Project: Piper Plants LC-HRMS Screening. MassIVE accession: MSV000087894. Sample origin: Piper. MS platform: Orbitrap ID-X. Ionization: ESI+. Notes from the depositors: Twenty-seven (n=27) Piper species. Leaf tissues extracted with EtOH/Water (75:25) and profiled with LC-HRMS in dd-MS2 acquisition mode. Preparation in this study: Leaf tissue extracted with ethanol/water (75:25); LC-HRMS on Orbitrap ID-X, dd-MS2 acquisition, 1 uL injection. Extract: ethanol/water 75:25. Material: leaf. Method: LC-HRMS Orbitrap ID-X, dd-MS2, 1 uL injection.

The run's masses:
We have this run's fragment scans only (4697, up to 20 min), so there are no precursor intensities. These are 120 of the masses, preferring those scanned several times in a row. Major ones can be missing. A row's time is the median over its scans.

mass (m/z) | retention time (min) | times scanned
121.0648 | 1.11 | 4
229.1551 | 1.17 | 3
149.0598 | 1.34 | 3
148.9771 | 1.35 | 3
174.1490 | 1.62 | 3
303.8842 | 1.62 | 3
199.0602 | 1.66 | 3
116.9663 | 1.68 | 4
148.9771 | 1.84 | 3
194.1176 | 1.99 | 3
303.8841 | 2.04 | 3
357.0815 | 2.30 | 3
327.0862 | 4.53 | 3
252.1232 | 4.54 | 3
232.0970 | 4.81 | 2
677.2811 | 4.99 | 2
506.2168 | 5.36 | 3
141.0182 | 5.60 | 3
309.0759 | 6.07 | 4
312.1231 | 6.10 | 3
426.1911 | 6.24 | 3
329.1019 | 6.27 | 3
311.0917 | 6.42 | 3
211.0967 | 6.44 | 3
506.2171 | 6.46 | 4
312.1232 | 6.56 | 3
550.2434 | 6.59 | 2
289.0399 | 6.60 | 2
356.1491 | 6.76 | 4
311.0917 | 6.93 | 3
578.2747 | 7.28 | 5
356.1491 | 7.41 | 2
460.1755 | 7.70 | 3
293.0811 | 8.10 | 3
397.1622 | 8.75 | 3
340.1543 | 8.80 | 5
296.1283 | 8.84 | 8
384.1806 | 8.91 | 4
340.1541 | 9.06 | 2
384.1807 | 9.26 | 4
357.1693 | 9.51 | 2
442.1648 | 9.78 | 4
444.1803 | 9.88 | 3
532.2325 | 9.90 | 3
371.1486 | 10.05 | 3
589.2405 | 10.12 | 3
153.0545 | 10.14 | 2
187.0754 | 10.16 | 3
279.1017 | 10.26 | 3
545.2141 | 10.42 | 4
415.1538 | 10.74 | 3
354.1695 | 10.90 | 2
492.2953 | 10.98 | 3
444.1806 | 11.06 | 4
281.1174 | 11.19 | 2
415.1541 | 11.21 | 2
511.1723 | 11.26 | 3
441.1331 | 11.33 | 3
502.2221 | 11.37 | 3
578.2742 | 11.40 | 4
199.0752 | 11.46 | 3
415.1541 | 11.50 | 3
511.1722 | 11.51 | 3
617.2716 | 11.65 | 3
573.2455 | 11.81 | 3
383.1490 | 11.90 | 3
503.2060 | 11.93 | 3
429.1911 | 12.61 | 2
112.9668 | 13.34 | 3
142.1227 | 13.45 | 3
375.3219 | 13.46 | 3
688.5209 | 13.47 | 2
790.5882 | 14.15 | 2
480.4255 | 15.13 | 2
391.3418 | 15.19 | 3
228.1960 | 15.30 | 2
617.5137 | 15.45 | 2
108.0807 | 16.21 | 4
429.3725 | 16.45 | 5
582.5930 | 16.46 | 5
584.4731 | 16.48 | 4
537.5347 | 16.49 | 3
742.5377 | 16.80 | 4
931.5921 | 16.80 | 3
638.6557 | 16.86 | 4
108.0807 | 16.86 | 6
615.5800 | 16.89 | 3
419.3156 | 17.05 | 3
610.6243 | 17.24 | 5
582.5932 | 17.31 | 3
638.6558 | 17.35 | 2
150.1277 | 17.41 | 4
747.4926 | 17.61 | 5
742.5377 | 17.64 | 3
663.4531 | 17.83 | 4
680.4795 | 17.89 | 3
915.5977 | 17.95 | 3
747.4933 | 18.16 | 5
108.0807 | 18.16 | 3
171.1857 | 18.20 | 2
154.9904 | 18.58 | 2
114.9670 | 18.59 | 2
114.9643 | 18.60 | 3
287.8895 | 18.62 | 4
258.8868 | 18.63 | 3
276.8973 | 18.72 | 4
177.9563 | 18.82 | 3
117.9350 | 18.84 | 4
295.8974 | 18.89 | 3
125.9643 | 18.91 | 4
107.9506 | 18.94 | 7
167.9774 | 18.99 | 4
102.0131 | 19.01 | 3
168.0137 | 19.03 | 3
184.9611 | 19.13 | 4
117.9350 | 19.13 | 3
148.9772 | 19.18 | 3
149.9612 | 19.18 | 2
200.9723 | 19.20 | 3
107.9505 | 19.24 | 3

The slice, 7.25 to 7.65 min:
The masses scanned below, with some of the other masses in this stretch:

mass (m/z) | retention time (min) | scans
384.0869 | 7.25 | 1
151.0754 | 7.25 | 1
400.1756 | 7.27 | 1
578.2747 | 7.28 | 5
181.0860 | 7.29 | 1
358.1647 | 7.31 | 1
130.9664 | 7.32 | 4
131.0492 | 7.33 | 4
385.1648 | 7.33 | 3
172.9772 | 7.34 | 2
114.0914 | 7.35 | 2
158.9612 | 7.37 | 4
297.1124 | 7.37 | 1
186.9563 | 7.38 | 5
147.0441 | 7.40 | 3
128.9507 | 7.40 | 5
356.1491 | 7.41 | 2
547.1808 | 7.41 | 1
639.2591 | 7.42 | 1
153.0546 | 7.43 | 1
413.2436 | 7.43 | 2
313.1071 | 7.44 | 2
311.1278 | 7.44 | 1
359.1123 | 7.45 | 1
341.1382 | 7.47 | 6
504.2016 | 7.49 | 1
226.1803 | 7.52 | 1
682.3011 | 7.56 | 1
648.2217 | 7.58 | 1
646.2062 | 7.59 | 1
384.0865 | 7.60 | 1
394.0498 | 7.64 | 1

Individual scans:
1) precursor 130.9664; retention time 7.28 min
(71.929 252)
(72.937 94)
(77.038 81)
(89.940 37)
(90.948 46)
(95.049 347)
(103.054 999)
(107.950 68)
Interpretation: Likely inorganic or metal-containing ion. This scan alone may not settle the call.

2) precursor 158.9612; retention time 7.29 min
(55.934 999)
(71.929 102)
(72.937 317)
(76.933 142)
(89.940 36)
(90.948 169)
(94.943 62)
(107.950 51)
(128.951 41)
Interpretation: Likely inorganic or metal-containing ion.

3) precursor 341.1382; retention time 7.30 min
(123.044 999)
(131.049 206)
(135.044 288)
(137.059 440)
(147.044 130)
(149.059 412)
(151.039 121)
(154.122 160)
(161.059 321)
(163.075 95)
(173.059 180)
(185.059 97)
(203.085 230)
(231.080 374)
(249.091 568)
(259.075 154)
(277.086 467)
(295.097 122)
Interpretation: The ion is C20H21O5+.
Peaks: 123.044 C7H7O2+; 131.049 C9H7O+; 135.044 C8H7O2+; 137.059 C8H9O2+; 147.044 C9H7O2+; 149.059 C9H9O2+; 151.039 C8H7O3+; 161.059 C10H9O2+; 163.075 C10H11O2+; 173.059 C11H9O2+; 185.059 C12H9O2+; 203.085 C16H11+; 231.080 C17H11O+; 249.091 C17H13O2+ loss of C3H8O3; 259.075 C18H11O2+; 277.086 C18H13O3+; 295.097 C18H15O4+ loss of C2H6O

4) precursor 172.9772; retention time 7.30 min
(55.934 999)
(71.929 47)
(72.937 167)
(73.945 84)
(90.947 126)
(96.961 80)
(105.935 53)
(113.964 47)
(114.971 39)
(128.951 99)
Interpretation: Likely inorganic or metal-containing ion.

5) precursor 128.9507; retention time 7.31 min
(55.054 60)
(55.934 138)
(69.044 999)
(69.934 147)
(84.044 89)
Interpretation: Tentative composition C2H3Cl2O2+. This spectrum alone may not be enough to confirm it. Much of the strong signal is not assigned to this ion.

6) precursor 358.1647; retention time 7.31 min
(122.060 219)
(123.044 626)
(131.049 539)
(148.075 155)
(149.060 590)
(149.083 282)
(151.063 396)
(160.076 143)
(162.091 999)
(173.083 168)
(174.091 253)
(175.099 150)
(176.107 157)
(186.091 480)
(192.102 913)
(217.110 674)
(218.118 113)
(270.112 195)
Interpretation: The ion is C20H24NO5+.
Peaks: 122.060 C7H8NO+; 123.044 C7H7O2+; 131.049 C9H7O+; 148.075 C9H10NO+; 149.060 C9H9O2+; 149.083 C9H11NO+•; 151.063 C8H9NO2+•; 160.076 C10H10NO+; 162.091 C10H12NO+; 173.083 C11H11NO+•; 174.091 C11H12NO+; 175.099 C11H13NO+•; 176.107 C11H14NO+; 186.091 C12H12NO+; 192.102 C11H14NO2+; 217.110 C13H15NO2+•; 218.118 C13H16NO2+; 270.112 C16H16NO3+ loss of C4H8O2

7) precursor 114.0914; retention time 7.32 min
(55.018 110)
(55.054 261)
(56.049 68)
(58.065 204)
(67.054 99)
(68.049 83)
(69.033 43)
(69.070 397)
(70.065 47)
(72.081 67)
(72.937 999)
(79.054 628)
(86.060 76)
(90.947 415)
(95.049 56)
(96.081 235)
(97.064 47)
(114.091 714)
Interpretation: Ion C6H12NO+, likely [M+H]+ of C6H11NO; structure open.
Peaks: 55.018 C3H3O+ loss of C3H9N; 55.054 C4H7+ loss of C2H5NO; 56.049 C3H6N+ loss of C3H6O; 58.065 C3H8N+ loss of C3H4O; 67.054 C5H7+ loss of CH5NO; 68.049 C4H6N+ loss of C2H6O; 69.033 C4H5O+ loss of C2H7N; 69.070 C5H9+ loss of CH3NO; 70.065 C4H8N+ loss of C2H4O; 72.081 C4H10N+ loss of C2H2O; 79.054 C6H7+ loss of H2O + NH3; 86.060 C4H8NO+ loss of C2H4; 96.081 C6H10N+ loss of H2O; 97.064 C6H9O+ loss of NH3; 114.091 C6H12NO+ (precursor)
Structure candidates, most likely first: Caprolactam, OC1=NCCCCC1 as [M+H]+: 12%; Aminocaproic acid, NCCCCCC(=O)O as [M+H-H2O]+: 4%; Leucine, CC(C)CC(N)C(=O)O as [M+H-H2O]+: 4%; 3-iminohexan-2-one, CCCC(=N)C(C)=O as [M+H]+: 3%; something else: 77%

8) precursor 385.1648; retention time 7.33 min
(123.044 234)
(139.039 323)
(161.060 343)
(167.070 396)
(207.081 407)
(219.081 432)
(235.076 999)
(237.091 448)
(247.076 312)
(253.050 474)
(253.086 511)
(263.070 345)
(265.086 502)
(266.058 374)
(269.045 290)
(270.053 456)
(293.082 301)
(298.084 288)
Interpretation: Tentative composition C22H25O6+.
Peaks: 123.044 C7H7O2+; 139.039 C7H7O3+; 161.060 C10H9O2+; 167.070 C9H11O3+; 207.081 C15H11O+; 235.076 C16H11O2+; 237.091 C16H13O2+; 253.050 C15H9O4+; 253.086 C16H13O3+; 265.086 C17H13O3+; 266.058 C16H10O4+•; 269.045 C15H9O5+

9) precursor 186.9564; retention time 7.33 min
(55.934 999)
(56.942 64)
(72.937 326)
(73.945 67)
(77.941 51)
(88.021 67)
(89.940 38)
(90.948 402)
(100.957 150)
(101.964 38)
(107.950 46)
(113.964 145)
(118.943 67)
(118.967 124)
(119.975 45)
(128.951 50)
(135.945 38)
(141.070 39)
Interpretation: Likely inorganic or metal-containing ion.

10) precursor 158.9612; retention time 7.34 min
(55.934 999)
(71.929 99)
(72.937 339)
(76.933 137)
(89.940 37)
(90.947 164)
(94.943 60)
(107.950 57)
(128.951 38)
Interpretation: Likely inorganic or metal-containing ion.

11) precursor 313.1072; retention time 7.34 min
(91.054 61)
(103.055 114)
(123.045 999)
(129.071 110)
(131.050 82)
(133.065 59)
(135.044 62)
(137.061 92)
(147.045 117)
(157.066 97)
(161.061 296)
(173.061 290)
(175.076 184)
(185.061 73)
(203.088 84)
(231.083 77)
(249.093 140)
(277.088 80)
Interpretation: The ion is C18H17O5+. This ion alone may not settle the call.
Peaks: 91.054 C7H7+; 103.055 C8H7+; 123.045 C7H7O2+; 129.071 C10H9+; 133.065 C9H9O+; 135.044 C8H7O2+

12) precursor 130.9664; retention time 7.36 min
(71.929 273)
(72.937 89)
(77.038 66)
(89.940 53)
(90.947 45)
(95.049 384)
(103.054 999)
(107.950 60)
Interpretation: Likely inorganic or metal-containing ion. This scan alone may not settle the call.

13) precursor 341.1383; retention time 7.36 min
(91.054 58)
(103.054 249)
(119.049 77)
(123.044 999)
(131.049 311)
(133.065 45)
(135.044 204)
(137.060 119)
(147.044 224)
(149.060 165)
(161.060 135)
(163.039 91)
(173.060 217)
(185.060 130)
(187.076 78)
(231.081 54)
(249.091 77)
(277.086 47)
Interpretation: The ion is C20H21O5+.
Peaks: 91.054 C7H7+; 103.054 C8H7+; 119.049 C8H7O+; 123.044 C7H7O2+; 131.049 C9H7O+; 133.065 C9H9O+; 135.044 C8H7O2+; 137.060 C8H9O2+; 147.044 C9H7O2+; 149.060 C9H9O2+; 161.060 C10H9O2+; 163.039 C9H7O3+; 173.060 C11H9O2+; 185.060 C12H9O2+; 187.076 C12H11O2+; 231.081 C17H11O+; 249.091 C17H13O2+ loss of C3H8O3

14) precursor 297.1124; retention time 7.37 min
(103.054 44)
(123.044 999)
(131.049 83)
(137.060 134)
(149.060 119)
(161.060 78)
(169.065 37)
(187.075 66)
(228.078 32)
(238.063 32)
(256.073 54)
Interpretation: The ion is C18H17O4+.
Peaks: 103.054 C8H7+; 123.044 C7H7O2+; 131.049 C9H7O+; 137.060 C8H9O2+; 149.060 C9H9O2+; 161.060 C10H9O2+; 187.075 C12H11O2+

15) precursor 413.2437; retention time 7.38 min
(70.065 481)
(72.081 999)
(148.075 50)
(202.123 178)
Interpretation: Tentative composition C24H33N2O4+.
Peaks: 70.065 C4H8N+; 72.081 C4H10N+; 148.075 C9H10NO+; 202.123 C13H16NO+

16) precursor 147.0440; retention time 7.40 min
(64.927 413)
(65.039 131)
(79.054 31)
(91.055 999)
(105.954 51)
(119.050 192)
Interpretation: The ion is C9H7O2+.
Peaks: 65.039 C5H5+ loss of C4H2O2; 91.055 C7H7+ loss of C2O2; 119.050 C8H7O+ loss of CO

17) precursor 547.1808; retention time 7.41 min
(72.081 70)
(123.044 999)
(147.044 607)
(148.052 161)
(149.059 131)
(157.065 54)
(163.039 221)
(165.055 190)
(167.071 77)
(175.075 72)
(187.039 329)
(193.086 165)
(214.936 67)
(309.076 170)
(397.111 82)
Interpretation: The ion is C27H31O12+.
Peaks: 123.044 C7H7O2+; 147.044 C9H7O2+; 148.052 C9H8O2+•; 149.059 C9H9O2+; 163.039 C9H7O3+; 165.055 C9H9O3+; 167.071 C9H11O3+; 175.075 C11H11O2+; 187.039 C11H7O3+; 193.086 C11H13O3+

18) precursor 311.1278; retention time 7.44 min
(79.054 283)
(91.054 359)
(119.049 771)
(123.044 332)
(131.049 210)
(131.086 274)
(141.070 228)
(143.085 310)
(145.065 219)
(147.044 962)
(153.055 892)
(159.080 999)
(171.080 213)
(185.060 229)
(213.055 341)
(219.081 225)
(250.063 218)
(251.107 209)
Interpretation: The ion is C19H19O4+.
Peaks: 79.054 C6H7+; 91.054 C7H7+; 119.049 C8H7O+; 123.044 C7H7O2+; 131.049 C9H7O+; 131.086 C10H11+; 141.070 C11H9+; 143.085 C11H11+; 145.065 C10H9O+; 147.044 C9H7O2+; 153.055 C8H9O3+; 159.080 C11H11O+; 171.080 C12H11O+; 185.060 C12H9O2+; 219.081 C16H11O+ loss of C3H8O3; 250.063 C16H10O3+•; 251.107 C17H15O2+ loss of C2H4O2

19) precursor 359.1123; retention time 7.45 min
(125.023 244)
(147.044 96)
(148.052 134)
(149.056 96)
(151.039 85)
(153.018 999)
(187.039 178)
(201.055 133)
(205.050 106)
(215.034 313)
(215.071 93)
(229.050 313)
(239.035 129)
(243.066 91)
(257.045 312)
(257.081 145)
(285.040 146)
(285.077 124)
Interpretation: Ion C19H19O7+, likely [M+H]+ of C19H18O7; structure open.
Peaks: 125.023 C6H5O3+; 147.044 C9H7O2+; 148.052 C9H8O2+•; 151.039 C8H7O3+; 153.018 C7H5O4+; 187.039 C11H7O3+; 201.055 C12H9O3+; 205.050 C11H9O4+; 215.034 C12H7O4+; 257.081 C15H13O4+

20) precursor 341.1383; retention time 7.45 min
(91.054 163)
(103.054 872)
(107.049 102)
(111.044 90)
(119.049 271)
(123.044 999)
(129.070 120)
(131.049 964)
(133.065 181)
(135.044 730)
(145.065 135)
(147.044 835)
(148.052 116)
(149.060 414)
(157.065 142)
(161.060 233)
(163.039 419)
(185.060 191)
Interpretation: The ion is C20H21O5+.
Peaks: 91.054 C7H7+; 103.054 C8H7+; 107.049 C7H7O+; 111.044 C6H7O2+; 119.049 C8H7O+; 123.044 C7H7O2+; 129.070 C10H9+; 131.049 C9H7O+; 133.065 C9H9O+; 135.044 C8H7O2+; 145.065 C10H9O+; 147.044 C9H7O2+; 148.052 C9H8O2+•; 149.060 C9H9O2+; 157.065 C11H9O+; 161.060 C10H9O2+; 163.039 C9H7O3+; 185.060 C12H9O2+

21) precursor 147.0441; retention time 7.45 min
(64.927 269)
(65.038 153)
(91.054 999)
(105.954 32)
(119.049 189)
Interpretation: The ion is C9H7O2+. Possibly formed in the source.
Peaks: 65.038 C5H5+ loss of C4H2O2; 91.054 C7H7+ loss of C2O2; 119.049 C8H7O+ loss of CO

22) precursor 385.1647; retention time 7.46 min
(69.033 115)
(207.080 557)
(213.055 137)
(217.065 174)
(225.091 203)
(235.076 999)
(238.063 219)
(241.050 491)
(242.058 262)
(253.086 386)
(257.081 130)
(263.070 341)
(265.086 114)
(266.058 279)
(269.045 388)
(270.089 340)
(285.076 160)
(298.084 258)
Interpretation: Ion C22H25O6+, likely [M+H]+ of C22H24O6; structure open.
Peaks: 69.033 C4H5O+; 207.080 C15H11O+; 213.055 C13H9O3+; 225.091 C15H13O2+; 235.076 C16H11O2+; 241.050 C14H9O4+; 242.058 C14H10O4+•; 253.086 C16H13O3+; 257.081 C15H13O4+; 266.058 C16H10O4+•; 269.045 C15H9O5+; 270.089 C16H14O4+•; 285.076 C16H13O5+

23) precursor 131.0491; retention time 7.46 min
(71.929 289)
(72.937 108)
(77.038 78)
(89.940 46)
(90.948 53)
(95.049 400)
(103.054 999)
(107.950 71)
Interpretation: The ion is C9H7O+. Possibly formed in the source.
Peaks: 77.038 C6H5+ loss of C3H2O; 103.054 C8H7+ loss of CO

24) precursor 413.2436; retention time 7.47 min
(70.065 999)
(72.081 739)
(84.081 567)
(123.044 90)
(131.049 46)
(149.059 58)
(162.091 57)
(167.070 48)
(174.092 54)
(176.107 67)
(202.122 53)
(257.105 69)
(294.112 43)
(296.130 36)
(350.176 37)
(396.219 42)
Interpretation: Ion C24H33N2O4+, likely [M+H]+ of C24H32N2O4; structure open.
Peaks: 70.065 C4H8N+; 72.081 C4H10N+; 84.081 C5H10N+; 123.044 C7H7O2+; 131.049 C9H7O+; 149.059 C9H9O2+; 162.091 C10H12NO+; 167.070 C9H11O3+; 174.092 C11H12NO+; 176.107 C11H14NO+; 202.122 C13H16NO+

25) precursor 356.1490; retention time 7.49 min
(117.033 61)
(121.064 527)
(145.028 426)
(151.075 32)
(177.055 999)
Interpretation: The ion is C20H22NO5+. Likely class: Cinnamic acids and derivatives.
Peaks: 117.033 C8H5O+; 121.064 C8H9O+; 145.028 C9H5O2+; 177.055 C10H9O3+

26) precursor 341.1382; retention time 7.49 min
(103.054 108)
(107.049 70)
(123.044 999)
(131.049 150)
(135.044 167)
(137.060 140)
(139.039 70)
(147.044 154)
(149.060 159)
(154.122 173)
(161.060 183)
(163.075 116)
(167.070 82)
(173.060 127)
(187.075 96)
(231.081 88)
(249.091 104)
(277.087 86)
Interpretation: The ion is C20H21O5+.
Peaks: 103.054 C8H7+; 107.049 C7H7O+; 123.044 C7H7O2+; 131.049 C9H7O+; 135.044 C8H7O2+; 137.060 C8H9O2+; 139.039 C7H7O3+; 147.044 C9H7O2+; 149.060 C9H9O2+; 161.060 C10H9O2+; 163.075 C10H11O2+; 167.070 C9H11O3+; 173.060 C11H9O2+; 187.075 C12H11O2+; 249.091 C17H13O2+ loss of C3H8O3

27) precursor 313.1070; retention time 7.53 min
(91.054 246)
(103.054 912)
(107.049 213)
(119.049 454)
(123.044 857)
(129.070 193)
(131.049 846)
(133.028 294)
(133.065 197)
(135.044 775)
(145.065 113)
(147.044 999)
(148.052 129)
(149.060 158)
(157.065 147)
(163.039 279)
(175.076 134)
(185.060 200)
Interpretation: The ion is C18H17O5+.
Peaks: 91.054 C7H7+; 103.054 C8H7+; 107.049 C7H7O+; 119.049 C8H7O+; 123.044 C7H7O2+; 129.070 C10H9+; 131.049 C9H7O+; 133.028 C8H5O2+; 133.065 C9H9O+; 135.044 C8H7O2+; 145.065 C10H9O+; 147.044 C9H7O2+; 148.052 C9H8O2+•; 149.060 C9H9O2+; 157.065 C11H9O+; 163.039 C9H7O3+; 175.076 C11H11O2+; 185.060 C12H9O2+

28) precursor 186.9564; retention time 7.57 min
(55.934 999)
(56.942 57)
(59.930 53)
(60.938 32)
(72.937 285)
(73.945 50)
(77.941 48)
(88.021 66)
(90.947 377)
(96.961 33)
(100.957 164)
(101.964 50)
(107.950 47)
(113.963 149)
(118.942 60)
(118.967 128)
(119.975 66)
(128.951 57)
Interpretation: Likely inorganic or metal-containing ion.

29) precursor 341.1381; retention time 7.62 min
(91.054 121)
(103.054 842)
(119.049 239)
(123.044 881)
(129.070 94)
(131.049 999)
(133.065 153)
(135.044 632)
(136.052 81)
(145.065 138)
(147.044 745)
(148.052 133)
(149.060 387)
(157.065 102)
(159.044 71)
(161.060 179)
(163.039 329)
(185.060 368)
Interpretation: The ion is C20H21O5+.
Peaks: 91.054 C7H7+; 103.054 C8H7+; 119.049 C8H7O+; 123.044 C7H7O2+; 129.070 C10H9+; 131.049 C9H7O+; 133.065 C9H9O+; 135.044 C8H7O2+; 145.065 C10H9O+; 147.044 C9H7O2+; 148.052 C9H8O2+•; 149.060 C9H9O2+; 157.065 C11H9O+; 159.044 C10H7O2+; 161.060 C10H9O2+; 163.039 C9H7O3+; 185.060 C12H9O2+

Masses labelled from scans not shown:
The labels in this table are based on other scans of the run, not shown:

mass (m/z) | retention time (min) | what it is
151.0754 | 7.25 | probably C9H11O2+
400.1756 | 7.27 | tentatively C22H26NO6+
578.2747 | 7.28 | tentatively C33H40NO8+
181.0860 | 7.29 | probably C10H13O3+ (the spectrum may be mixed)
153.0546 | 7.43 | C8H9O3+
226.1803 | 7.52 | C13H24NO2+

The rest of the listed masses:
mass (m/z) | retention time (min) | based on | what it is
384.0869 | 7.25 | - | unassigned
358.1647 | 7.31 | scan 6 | C20H24NO5+
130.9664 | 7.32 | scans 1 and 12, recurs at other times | probably an inorganic or metal-containing ion (perhaps background, or a peak's tail)
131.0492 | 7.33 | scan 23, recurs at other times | C9H7O+ (perhaps background, or a peak's tail)
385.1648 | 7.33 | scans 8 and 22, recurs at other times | probably C22H24O6 [M+H]+ (perhaps background, or a peak's tail)
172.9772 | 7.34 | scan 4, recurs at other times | probably an inorganic or metal-containing ion (perhaps background, or a peak's tail)
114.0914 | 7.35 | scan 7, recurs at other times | probably C6H11NO [M+H]+ (perhaps background, or a peak's tail)
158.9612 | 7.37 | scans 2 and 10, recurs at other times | probably an inorganic or metal-containing ion (perhaps background, or a peak's tail)
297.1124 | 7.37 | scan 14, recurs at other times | C18H17O4+ (perhaps background, or a peak's tail)
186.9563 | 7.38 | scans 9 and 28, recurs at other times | probably an inorganic or metal-containing ion (perhaps background, or a peak's tail)
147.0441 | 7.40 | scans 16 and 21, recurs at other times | C9H7O2+ (perhaps background, or a peak's tail)
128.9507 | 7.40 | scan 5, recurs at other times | tentatively C2H3Cl2O2+ (the spectrum may be mixed) (perhaps background, or a peak's tail)
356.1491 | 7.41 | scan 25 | C20H22NO5+
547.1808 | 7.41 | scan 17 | C27H31O12+
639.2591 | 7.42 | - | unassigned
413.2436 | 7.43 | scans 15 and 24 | probably C24H32N2O4 [M+H]+
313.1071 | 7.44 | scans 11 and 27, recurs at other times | probably C18H17O5+ (perhaps background, or a peak's tail)
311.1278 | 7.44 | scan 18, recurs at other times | C19H19O4+ (perhaps background, or a peak's tail)
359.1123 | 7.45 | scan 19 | probably C19H18O7 [M+H]+
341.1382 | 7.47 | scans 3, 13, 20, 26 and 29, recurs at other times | C20H21O5+ (perhaps background, or a peak's tail)
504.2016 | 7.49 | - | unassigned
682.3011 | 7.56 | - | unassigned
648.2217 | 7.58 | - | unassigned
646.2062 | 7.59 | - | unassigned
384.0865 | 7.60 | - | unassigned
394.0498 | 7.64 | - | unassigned